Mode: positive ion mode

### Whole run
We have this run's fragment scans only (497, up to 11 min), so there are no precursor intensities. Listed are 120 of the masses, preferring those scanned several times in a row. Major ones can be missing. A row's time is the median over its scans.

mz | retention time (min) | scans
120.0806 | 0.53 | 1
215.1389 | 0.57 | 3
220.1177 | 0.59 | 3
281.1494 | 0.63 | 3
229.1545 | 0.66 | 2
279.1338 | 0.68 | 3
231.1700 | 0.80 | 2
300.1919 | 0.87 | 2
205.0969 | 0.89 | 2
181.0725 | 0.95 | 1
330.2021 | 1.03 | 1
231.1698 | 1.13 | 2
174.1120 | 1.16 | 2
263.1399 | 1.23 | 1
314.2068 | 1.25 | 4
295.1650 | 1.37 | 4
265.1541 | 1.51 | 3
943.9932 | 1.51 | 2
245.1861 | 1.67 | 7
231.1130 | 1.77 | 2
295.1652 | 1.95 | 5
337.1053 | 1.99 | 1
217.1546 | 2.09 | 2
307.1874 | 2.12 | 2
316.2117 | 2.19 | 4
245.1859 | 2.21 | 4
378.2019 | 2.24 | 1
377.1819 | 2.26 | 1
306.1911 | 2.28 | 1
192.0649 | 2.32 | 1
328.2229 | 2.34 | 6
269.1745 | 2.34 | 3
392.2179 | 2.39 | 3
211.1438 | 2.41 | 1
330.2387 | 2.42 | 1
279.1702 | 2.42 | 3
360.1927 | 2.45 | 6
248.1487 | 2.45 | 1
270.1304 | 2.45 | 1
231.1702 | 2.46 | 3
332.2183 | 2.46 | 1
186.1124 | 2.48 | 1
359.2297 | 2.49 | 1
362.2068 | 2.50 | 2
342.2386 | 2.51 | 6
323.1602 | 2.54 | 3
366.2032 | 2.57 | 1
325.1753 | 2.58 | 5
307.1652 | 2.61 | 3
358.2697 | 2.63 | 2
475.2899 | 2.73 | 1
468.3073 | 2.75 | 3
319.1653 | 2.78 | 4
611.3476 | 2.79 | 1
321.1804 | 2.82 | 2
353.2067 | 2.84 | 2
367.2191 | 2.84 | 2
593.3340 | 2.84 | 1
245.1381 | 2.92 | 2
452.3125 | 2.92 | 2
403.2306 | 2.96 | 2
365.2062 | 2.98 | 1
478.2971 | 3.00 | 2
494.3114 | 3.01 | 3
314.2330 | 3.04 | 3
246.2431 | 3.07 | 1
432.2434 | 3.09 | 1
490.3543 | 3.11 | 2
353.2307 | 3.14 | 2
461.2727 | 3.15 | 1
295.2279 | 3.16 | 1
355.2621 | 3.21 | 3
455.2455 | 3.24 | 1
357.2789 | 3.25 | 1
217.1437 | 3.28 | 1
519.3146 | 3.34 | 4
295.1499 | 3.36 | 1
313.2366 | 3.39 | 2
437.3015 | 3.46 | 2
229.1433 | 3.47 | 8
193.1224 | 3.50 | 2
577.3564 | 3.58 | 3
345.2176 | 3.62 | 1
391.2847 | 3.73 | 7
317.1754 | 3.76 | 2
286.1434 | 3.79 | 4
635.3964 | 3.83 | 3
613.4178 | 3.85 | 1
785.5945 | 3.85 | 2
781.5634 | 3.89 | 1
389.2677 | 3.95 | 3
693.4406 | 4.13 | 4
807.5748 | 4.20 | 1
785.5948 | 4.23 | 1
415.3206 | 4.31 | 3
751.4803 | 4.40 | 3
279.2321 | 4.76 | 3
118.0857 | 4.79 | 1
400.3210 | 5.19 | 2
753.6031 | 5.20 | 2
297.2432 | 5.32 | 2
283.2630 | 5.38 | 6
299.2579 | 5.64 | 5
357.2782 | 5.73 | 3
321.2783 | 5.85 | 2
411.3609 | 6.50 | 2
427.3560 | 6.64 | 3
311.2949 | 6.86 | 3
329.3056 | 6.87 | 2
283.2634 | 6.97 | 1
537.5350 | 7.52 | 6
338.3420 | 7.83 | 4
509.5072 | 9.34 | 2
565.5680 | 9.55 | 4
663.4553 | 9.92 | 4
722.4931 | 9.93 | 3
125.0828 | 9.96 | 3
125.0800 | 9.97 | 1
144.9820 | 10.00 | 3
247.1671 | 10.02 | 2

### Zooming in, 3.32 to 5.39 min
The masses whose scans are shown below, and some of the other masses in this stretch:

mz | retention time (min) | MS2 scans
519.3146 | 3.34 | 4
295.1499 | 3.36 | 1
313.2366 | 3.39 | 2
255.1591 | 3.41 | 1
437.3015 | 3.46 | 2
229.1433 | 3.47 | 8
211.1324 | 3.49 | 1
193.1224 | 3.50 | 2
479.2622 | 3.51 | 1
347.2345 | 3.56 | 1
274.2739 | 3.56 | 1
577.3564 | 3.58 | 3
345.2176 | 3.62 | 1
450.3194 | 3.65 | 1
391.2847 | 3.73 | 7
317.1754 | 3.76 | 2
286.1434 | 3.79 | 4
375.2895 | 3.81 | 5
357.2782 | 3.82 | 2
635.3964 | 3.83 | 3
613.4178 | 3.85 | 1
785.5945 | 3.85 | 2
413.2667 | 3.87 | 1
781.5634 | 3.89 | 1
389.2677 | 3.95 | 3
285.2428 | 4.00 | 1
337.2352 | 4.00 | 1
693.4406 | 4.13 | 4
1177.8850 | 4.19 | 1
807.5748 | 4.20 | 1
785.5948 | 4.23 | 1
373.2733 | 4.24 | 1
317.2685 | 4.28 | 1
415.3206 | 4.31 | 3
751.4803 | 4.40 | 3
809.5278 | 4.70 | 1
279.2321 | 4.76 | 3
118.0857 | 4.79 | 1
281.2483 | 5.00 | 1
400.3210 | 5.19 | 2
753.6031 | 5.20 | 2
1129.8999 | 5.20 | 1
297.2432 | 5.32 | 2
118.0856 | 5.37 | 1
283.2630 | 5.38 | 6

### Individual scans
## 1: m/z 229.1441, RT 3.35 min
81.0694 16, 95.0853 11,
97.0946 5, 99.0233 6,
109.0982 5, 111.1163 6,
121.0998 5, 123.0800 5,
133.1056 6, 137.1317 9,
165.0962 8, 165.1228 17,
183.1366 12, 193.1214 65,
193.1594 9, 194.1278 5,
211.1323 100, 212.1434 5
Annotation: Ion formula C12H21O4+; adduct and structure open.
Peak assignments: 81.0694 C6H9+ | 95.0853 C7H11+ | 111.1163 C8H15+ | 123.0800 C8H11O+ | 137.1317 C10H17+ | 183.1366 C11H19O2+ | 193.1214 C12H17O2+ | 211.1323 C12H19O3+

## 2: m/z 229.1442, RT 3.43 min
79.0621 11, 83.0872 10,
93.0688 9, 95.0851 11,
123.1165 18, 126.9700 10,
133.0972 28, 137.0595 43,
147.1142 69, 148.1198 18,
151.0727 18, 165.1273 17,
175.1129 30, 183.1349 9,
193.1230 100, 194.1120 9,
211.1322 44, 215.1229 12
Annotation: Ion formula C12H21O4+; adduct and structure open. This scan alone may not settle the call.

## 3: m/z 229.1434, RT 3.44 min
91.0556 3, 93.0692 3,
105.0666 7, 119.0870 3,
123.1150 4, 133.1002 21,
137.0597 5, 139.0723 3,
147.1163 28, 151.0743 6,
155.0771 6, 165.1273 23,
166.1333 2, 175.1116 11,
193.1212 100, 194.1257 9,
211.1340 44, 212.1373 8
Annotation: C12H21O4+; most likely C12H20O4 as [M+H]+. No structure assigned.
Peak assignments: 133.1002 C10H13+ | 147.1163 C11H15+ | 151.0743 C9H11O2+ | 165.1273 C11H17O+ | 175.1116 C12H15O+ | 193.1212 C12H17O2+ | 211.1340 C12H19O3+

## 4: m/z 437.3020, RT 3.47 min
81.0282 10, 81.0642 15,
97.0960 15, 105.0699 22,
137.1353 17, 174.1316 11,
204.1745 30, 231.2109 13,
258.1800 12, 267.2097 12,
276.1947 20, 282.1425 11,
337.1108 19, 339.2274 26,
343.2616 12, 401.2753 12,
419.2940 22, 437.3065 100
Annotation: Fragments with one fitting formula: 105.0699 C8H9+. No formula scored well. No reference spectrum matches.

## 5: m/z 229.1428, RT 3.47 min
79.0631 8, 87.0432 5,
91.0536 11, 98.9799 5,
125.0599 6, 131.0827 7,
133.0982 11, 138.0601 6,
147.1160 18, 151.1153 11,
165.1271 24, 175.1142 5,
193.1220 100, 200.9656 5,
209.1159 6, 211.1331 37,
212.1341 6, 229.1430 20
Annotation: C12H21O4+; most likely C12H20O4 as [M+H]+. No structure assigned.
Peak assignments: 87.0432 C4H7O2+ | 91.0536 C7H7+ | 125.0599 C7H9O2+ | 147.1160 C11H15+ | 165.1271 C11H17O+ | 193.1220 C12H17O2+ | 211.1331 C12H19O3+ | 229.1430 precursor

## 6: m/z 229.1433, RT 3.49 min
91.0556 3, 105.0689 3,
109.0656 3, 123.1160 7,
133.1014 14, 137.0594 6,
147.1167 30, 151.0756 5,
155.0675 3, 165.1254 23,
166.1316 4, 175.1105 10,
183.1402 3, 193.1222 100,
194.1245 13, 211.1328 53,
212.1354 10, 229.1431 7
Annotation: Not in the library, but it fragments like Palitantin (CCCC=CC=CC1CC(=O)C(O)C(O)C1CO) offset by -26.0157 = -C2H2. Likely C12H20O4, observed as [M+H]+. The link is tentative.
Peak assignments: 105.0689 C8H9+ | 133.1014 C10H13+ | 147.1167 C11H15+ | 175.1105 C12H15O+ | 193.1222 C12H17O2+ | 211.1328 C12H19O3+ | 229.1431 precursor

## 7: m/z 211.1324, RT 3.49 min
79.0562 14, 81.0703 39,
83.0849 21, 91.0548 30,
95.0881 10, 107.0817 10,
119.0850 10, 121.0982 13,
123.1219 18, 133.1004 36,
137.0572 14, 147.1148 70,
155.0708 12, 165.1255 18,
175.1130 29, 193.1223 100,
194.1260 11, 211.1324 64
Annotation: Comes out with scan 3, and together they fit one molecule, C12H20O4, as [M+H]+ there and [M+H-H2O]+ here. The ion is then C12H19O3+.
Peak assignments: 81.0703 C6H9+ | 83.0849 C6H11+ | 91.0548 C7H7+ | 119.0850 C9H11+ | 133.1004 C10H13+ | 155.0708 C8H11O3+ | 193.1223 C12H17O2+ | 211.1324 precursor

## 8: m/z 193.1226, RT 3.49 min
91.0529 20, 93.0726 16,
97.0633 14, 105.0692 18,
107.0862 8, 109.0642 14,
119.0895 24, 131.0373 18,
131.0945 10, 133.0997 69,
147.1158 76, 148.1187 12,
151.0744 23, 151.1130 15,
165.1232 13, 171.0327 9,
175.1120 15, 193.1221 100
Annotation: Appears at about the same time as scan 3, and the two masses fit one molecule, C12H20O4, as [M+H]+ there and [M+H-2H2O]+ here. That would make the ion C12H17O2+.

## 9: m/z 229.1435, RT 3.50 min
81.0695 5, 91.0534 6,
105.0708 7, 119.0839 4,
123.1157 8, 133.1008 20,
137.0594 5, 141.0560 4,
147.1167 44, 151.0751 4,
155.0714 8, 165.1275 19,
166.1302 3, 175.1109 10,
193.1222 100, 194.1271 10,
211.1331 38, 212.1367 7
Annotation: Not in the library, but it fragments like Palitantin (CCCC=CC=CC1CC(=O)C(O)C(O)C1CO) offset by -26.0157 = -C2H2. So [M+H]+ of C12H20O4. The link is tentative.
Peak assignments: 91.0534 C7H7+ | 105.0708 C8H9+ | 133.1008 C10H13+ | 147.1167 C11H15+ | 165.1275 C11H17O+ | 175.1109 C12H15O+ | 193.1222 C12H17O2+ | 211.1331 C12H19O3+

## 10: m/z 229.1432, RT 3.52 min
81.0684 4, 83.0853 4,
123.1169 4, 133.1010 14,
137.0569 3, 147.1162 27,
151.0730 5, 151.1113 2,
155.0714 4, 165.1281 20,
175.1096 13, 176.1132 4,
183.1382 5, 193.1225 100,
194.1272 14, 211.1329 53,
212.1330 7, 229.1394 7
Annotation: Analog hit: delta-Undecalactone | CCCCCCC1CCCC(=O)O1 | [M+H]+ | delta +43.9898 | +CO2. That gives C12H20O4 ([M+H]+). Treat the relationship as a lead only.
Peak assignments: 83.0853 C6H11+ | 123.1169 C9H15+ | 183.1382 C11H19O2+ | 193.1225 C12H17O2+ | 211.1329 C12H19O3+

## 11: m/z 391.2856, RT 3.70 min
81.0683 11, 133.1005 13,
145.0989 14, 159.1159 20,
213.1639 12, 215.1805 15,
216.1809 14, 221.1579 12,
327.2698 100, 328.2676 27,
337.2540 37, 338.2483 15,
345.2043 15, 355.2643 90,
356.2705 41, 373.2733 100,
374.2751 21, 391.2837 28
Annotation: Ion formula C24H39O4+; adduct and structure open.
Peak assignments: 133.1005 C10H13+ | 159.1159 C12H15+ | 213.1639 C16H21+ | 215.1805 C16H23+ | 327.2698 C23H35O+ | 337.2540 C24H33O+ | 355.2643 C24H35O2+ | 373.2733 C24H37O3+ | 391.2837 precursor

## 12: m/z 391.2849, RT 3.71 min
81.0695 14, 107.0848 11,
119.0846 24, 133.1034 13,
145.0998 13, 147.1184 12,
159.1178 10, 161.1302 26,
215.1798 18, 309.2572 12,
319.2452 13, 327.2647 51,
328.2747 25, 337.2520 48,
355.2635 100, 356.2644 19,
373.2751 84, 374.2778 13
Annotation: C24H39O4+; most likely C24H38O4 as [M+H]+. No structure assigned.
Peak assignments: 81.0695 C6H9+ | 107.0848 C8H11+ | 119.0846 C9H11+ | 159.1178 C12H15+ | 215.1798 C16H23+ | 309.2572 C23H33+ | 328.2747 C23H36O+• | 337.2520 C24H33O+ | 355.2635 C24H35O2+ | 373.2751 C24H37O3+
Candidates for C24H38O4 [M+H]+, with the chance of each: 12-Ketolithocholic acid, CC(CCC(=O)O)C1CCC2C3CCC4CC(O)CCC4(C)C3CC(=O)C12C 17% | 3beta-Hydroxy-11-oxo-5beta-cholan-24-oic Acid, CC(CCC(=O)O)C1CCC2C3CCC4CC(O)CCC4(C)C3C(=O)CC12C 8% | CC(CCC(=O)O)C1CCC2C3CCC4CC(O)CCC4(C)C34OC4CC12C 4% | not listed 71%

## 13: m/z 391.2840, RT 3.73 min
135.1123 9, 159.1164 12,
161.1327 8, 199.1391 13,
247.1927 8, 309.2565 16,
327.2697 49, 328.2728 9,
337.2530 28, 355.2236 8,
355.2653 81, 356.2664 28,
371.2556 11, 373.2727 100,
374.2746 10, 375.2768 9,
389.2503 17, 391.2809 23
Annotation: Ion formula C24H39O4+; adduct and structure open.
Peak assignments: 159.1164 C12H15+ | 161.1327 C12H17+ | 309.2565 C23H33+ | 327.2697 C23H35O+ | 337.2530 C24H33O+ | 355.2653 C24H35O2+ | 373.2727 C24H37O3+ | 391.2809 precursor

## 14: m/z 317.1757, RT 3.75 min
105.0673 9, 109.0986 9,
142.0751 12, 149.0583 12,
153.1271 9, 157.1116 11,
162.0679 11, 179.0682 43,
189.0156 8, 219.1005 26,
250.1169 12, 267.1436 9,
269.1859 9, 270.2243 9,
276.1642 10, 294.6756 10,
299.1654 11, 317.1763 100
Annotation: C19H25O4+; most likely C19H24O4 as [M+H]+. No structure assigned.

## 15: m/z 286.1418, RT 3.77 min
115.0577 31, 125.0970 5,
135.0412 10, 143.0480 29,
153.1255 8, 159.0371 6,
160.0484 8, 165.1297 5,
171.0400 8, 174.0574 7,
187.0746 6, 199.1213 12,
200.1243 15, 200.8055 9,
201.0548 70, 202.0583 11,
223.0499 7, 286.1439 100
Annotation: Ion formula C17H20NO3+; adduct and structure open. This scan alone may not settle the call.

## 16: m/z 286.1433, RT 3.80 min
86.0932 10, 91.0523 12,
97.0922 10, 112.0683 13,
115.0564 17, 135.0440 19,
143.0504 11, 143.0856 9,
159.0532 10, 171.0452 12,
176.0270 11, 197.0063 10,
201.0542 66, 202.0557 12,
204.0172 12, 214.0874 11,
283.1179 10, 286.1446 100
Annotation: Tentatively Piperine, O=C(C=CC=Cc1ccc2c(c1)OCO2)N1CCCCC1 or a related isomer (C17H19NO3, [M+H]+).

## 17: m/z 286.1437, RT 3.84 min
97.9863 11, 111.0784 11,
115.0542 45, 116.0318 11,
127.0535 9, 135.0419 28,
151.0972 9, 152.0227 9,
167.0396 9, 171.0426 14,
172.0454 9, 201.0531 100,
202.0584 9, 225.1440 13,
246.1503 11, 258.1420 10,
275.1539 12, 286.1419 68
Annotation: Tentatively Piperine, O=C(C=CC=Cc1ccc2c(c1)OCO2)N1CCCCC1 (C17H19NO3, [M+H]+).
Peak assignments: 97.9863 C3NO3+ | 115.0542 C9H7+ | 127.0535 C10H7+ | 201.0531 C12H9O3+ | 286.1419 precursor
Candidates for C17H19NO3 [M+H]+, with the chance of each: Piperine, O=C(C=CC=Cc1ccc2c(c1)OCO2)N1CCCCC1 56% | CC1CCCN1C(=O)C=CC=Cc1ccc2c(c1)OCO2 3% | not listed 41%

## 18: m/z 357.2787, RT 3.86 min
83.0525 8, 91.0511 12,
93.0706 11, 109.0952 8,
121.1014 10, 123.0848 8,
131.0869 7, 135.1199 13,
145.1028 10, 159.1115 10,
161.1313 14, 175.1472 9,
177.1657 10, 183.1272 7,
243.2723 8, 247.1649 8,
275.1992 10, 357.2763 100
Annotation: Best ion formula, uncertain: C24H37O2+.

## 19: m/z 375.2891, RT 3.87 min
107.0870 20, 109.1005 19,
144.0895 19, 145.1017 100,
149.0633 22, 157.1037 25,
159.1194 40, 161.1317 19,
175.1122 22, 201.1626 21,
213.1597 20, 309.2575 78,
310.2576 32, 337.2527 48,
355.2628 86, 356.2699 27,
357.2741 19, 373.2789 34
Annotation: Ion formula C24H39O3+; adduct and structure open.

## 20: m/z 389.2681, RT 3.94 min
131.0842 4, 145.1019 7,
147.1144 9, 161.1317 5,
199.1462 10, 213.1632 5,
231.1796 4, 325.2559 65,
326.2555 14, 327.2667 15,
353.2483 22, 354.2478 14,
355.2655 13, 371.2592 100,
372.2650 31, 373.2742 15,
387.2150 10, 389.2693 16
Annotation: Tentatively 3,12-Diketocholanic acid, CC(CCC(=O)O)C1CCC2C3CCC4CC(=O)CCC4(C)C3CC(=O)C12C or a related isomer (C24H36O4, [M+H]+).

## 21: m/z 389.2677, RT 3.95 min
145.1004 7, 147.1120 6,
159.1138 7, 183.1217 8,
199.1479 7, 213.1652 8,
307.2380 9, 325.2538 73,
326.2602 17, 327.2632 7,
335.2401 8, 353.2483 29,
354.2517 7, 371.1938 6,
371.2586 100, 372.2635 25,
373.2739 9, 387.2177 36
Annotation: Tentatively 3,12-Diketocholanic acid, CC(CCC(=O)O)C1CCC2C3CCC4CC(=O)CCC4(C)C3CC(=O)C12C (C24H36O4, [M+H]+).
Peak assignments: 145.1004 C11H13+ | 199.1479 C15H19+ | 325.2538 C23H33O+ | 326.2602 C23H34O+• | 353.2483 C24H33O2+ | 371.2586 C24H35O3+
Candidates for C24H36O4 [M+H]+, with the chance of each: 3,12-Diketocholanic acid, CC(CCC(=O)O)C1CCC2C3CCC4CC(=O)CCC4(C)C3CC(=O)C12C 61% | 3,7-Diketocholanic acid, CC(CCC(=O)O)C1CCC2C3C(=O)CC4CC(=O)CCC4(C)C3CCC12C 4% | not listed 35%

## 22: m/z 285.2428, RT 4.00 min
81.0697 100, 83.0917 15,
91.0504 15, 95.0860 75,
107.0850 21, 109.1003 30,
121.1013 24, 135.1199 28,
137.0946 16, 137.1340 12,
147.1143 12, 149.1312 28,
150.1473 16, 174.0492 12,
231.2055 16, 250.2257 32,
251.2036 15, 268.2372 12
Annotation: Ion formula C17H33O3+; adduct and structure open.
Peak assignments: 81.0697 C6H9+ | 95.0860 C7H11+ | 107.0850 C8H11+ | 109.1003 C8H13+ | 121.1013 C9H13+

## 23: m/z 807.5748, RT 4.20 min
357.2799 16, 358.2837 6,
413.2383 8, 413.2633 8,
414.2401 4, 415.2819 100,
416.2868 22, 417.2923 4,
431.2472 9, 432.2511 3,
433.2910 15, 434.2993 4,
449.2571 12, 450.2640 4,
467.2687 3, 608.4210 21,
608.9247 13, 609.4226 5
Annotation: Ion formula C48H80NaO8+; adduct and structure open. Likely class: Steroids and steroid derivatives.
Peak assignments: 357.2799 C24H37O2+ | 413.2633 C24H38NaO4+

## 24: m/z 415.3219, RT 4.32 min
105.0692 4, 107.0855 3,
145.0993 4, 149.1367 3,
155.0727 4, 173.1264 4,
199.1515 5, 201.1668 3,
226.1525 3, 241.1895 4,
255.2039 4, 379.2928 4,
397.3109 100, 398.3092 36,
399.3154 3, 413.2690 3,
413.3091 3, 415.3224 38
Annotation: C27H43O3+; most likely C27H42O3 as [M+H]+. No structure assigned. This scan alone may not settle the call.
Peak assignments: 397.3109 C27H41O2+ | 415.3224 precursor

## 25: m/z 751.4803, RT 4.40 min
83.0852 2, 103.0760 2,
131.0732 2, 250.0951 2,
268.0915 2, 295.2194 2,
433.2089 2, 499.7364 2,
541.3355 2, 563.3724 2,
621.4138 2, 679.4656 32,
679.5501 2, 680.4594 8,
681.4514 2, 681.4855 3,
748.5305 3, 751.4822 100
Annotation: Fragments with one fitting formula: 103.0760 C5H11O2+, 83.0852 C6H11+. No formula scored well. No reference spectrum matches.

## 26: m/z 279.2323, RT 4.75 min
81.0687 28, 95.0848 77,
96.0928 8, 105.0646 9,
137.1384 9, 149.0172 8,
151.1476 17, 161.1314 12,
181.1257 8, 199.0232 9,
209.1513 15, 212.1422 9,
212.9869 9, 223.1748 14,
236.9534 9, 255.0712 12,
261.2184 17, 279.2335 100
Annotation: Ion formula C18H31O2+; adduct and structure open.
Peak assignments: 81.0687 C6H9+ | 95.0848 C7H11+ | 151.1476 C11H19+ | 161.1314 C12H17+ | 279.2335 precursor

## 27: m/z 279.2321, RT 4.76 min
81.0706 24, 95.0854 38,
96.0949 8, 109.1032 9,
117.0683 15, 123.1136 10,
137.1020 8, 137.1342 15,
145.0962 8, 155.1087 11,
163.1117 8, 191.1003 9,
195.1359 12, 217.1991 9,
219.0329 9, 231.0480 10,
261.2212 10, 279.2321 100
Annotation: A weak lead: FA 18:3, C18H30O2, [M+H]+.

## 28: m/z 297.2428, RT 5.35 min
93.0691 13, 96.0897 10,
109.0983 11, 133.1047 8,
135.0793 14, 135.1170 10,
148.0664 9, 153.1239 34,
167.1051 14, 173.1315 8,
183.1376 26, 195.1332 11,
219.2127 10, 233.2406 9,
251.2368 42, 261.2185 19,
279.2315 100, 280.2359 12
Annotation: Ion formula C18H33O3+; adduct and structure open.
Peak assignments: 93.0691 C7H9+ | 135.0793 C9H11O+ | 135.1170 C10H15+ | 183.1376 C11H19O2+ | 251.2368 C17H31O+ | 279.2315 C18H31O2+

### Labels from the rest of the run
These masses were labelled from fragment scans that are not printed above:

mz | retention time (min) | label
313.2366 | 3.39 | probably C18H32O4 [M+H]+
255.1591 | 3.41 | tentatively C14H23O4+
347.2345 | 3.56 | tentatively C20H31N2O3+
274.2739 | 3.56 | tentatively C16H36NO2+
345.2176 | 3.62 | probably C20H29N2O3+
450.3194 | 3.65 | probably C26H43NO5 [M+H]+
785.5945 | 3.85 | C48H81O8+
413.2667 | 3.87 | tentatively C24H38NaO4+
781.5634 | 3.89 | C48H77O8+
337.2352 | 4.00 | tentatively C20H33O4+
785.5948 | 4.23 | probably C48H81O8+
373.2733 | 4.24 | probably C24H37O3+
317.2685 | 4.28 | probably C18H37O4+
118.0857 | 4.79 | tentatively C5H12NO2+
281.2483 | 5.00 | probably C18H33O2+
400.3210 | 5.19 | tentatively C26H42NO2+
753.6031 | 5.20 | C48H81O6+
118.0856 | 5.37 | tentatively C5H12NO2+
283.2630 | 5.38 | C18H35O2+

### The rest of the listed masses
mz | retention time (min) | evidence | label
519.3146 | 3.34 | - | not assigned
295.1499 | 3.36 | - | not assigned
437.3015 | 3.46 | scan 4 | not assigned
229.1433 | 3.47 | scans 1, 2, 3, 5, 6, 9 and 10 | probably C12H20O4 [M+H]+
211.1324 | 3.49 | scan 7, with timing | probably [M+H-H2O]+ of the molecule that gives 229.1433 (C12H20O4)
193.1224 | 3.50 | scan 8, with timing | probably [M+H-2H2O]+ of the molecule that gives 229.1433 (C12H20O4)
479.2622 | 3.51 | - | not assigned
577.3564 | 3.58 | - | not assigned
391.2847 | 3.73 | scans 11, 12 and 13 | probably C24H38O4 [M+H]+
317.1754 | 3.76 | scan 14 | probably C19H24O4 [M+H]+
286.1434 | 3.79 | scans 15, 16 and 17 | tentatively Piperine or an isomer, C17H19NO3 [M+H]+
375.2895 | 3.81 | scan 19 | probably C24H39O3+
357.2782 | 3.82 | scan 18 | tentatively C24H37O2+
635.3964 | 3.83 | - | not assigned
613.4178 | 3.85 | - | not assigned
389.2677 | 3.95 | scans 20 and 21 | tentatively 3,12-Diketocholanic acid or an isomer, C24H36O4 [M+H]+
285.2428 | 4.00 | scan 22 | C17H33O3+
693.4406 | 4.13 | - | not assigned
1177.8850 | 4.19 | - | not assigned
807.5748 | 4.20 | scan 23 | C48H80NaO8+
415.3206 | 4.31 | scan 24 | probably C27H42O3 [M+H]+
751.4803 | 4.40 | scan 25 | not assigned
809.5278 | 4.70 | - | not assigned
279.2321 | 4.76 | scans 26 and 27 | tentatively FA 18:3, C18H30O2 [M+H]+
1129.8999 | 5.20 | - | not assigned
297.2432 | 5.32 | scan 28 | C18H33O3+

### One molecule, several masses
- At 3.47 min, 3 masses probably come from one molecule, C12H20O4: 229.1433 [M+H]+, 211.1324 [M+H-H2O]+ and 193.1224 [M+H-2H2O]+.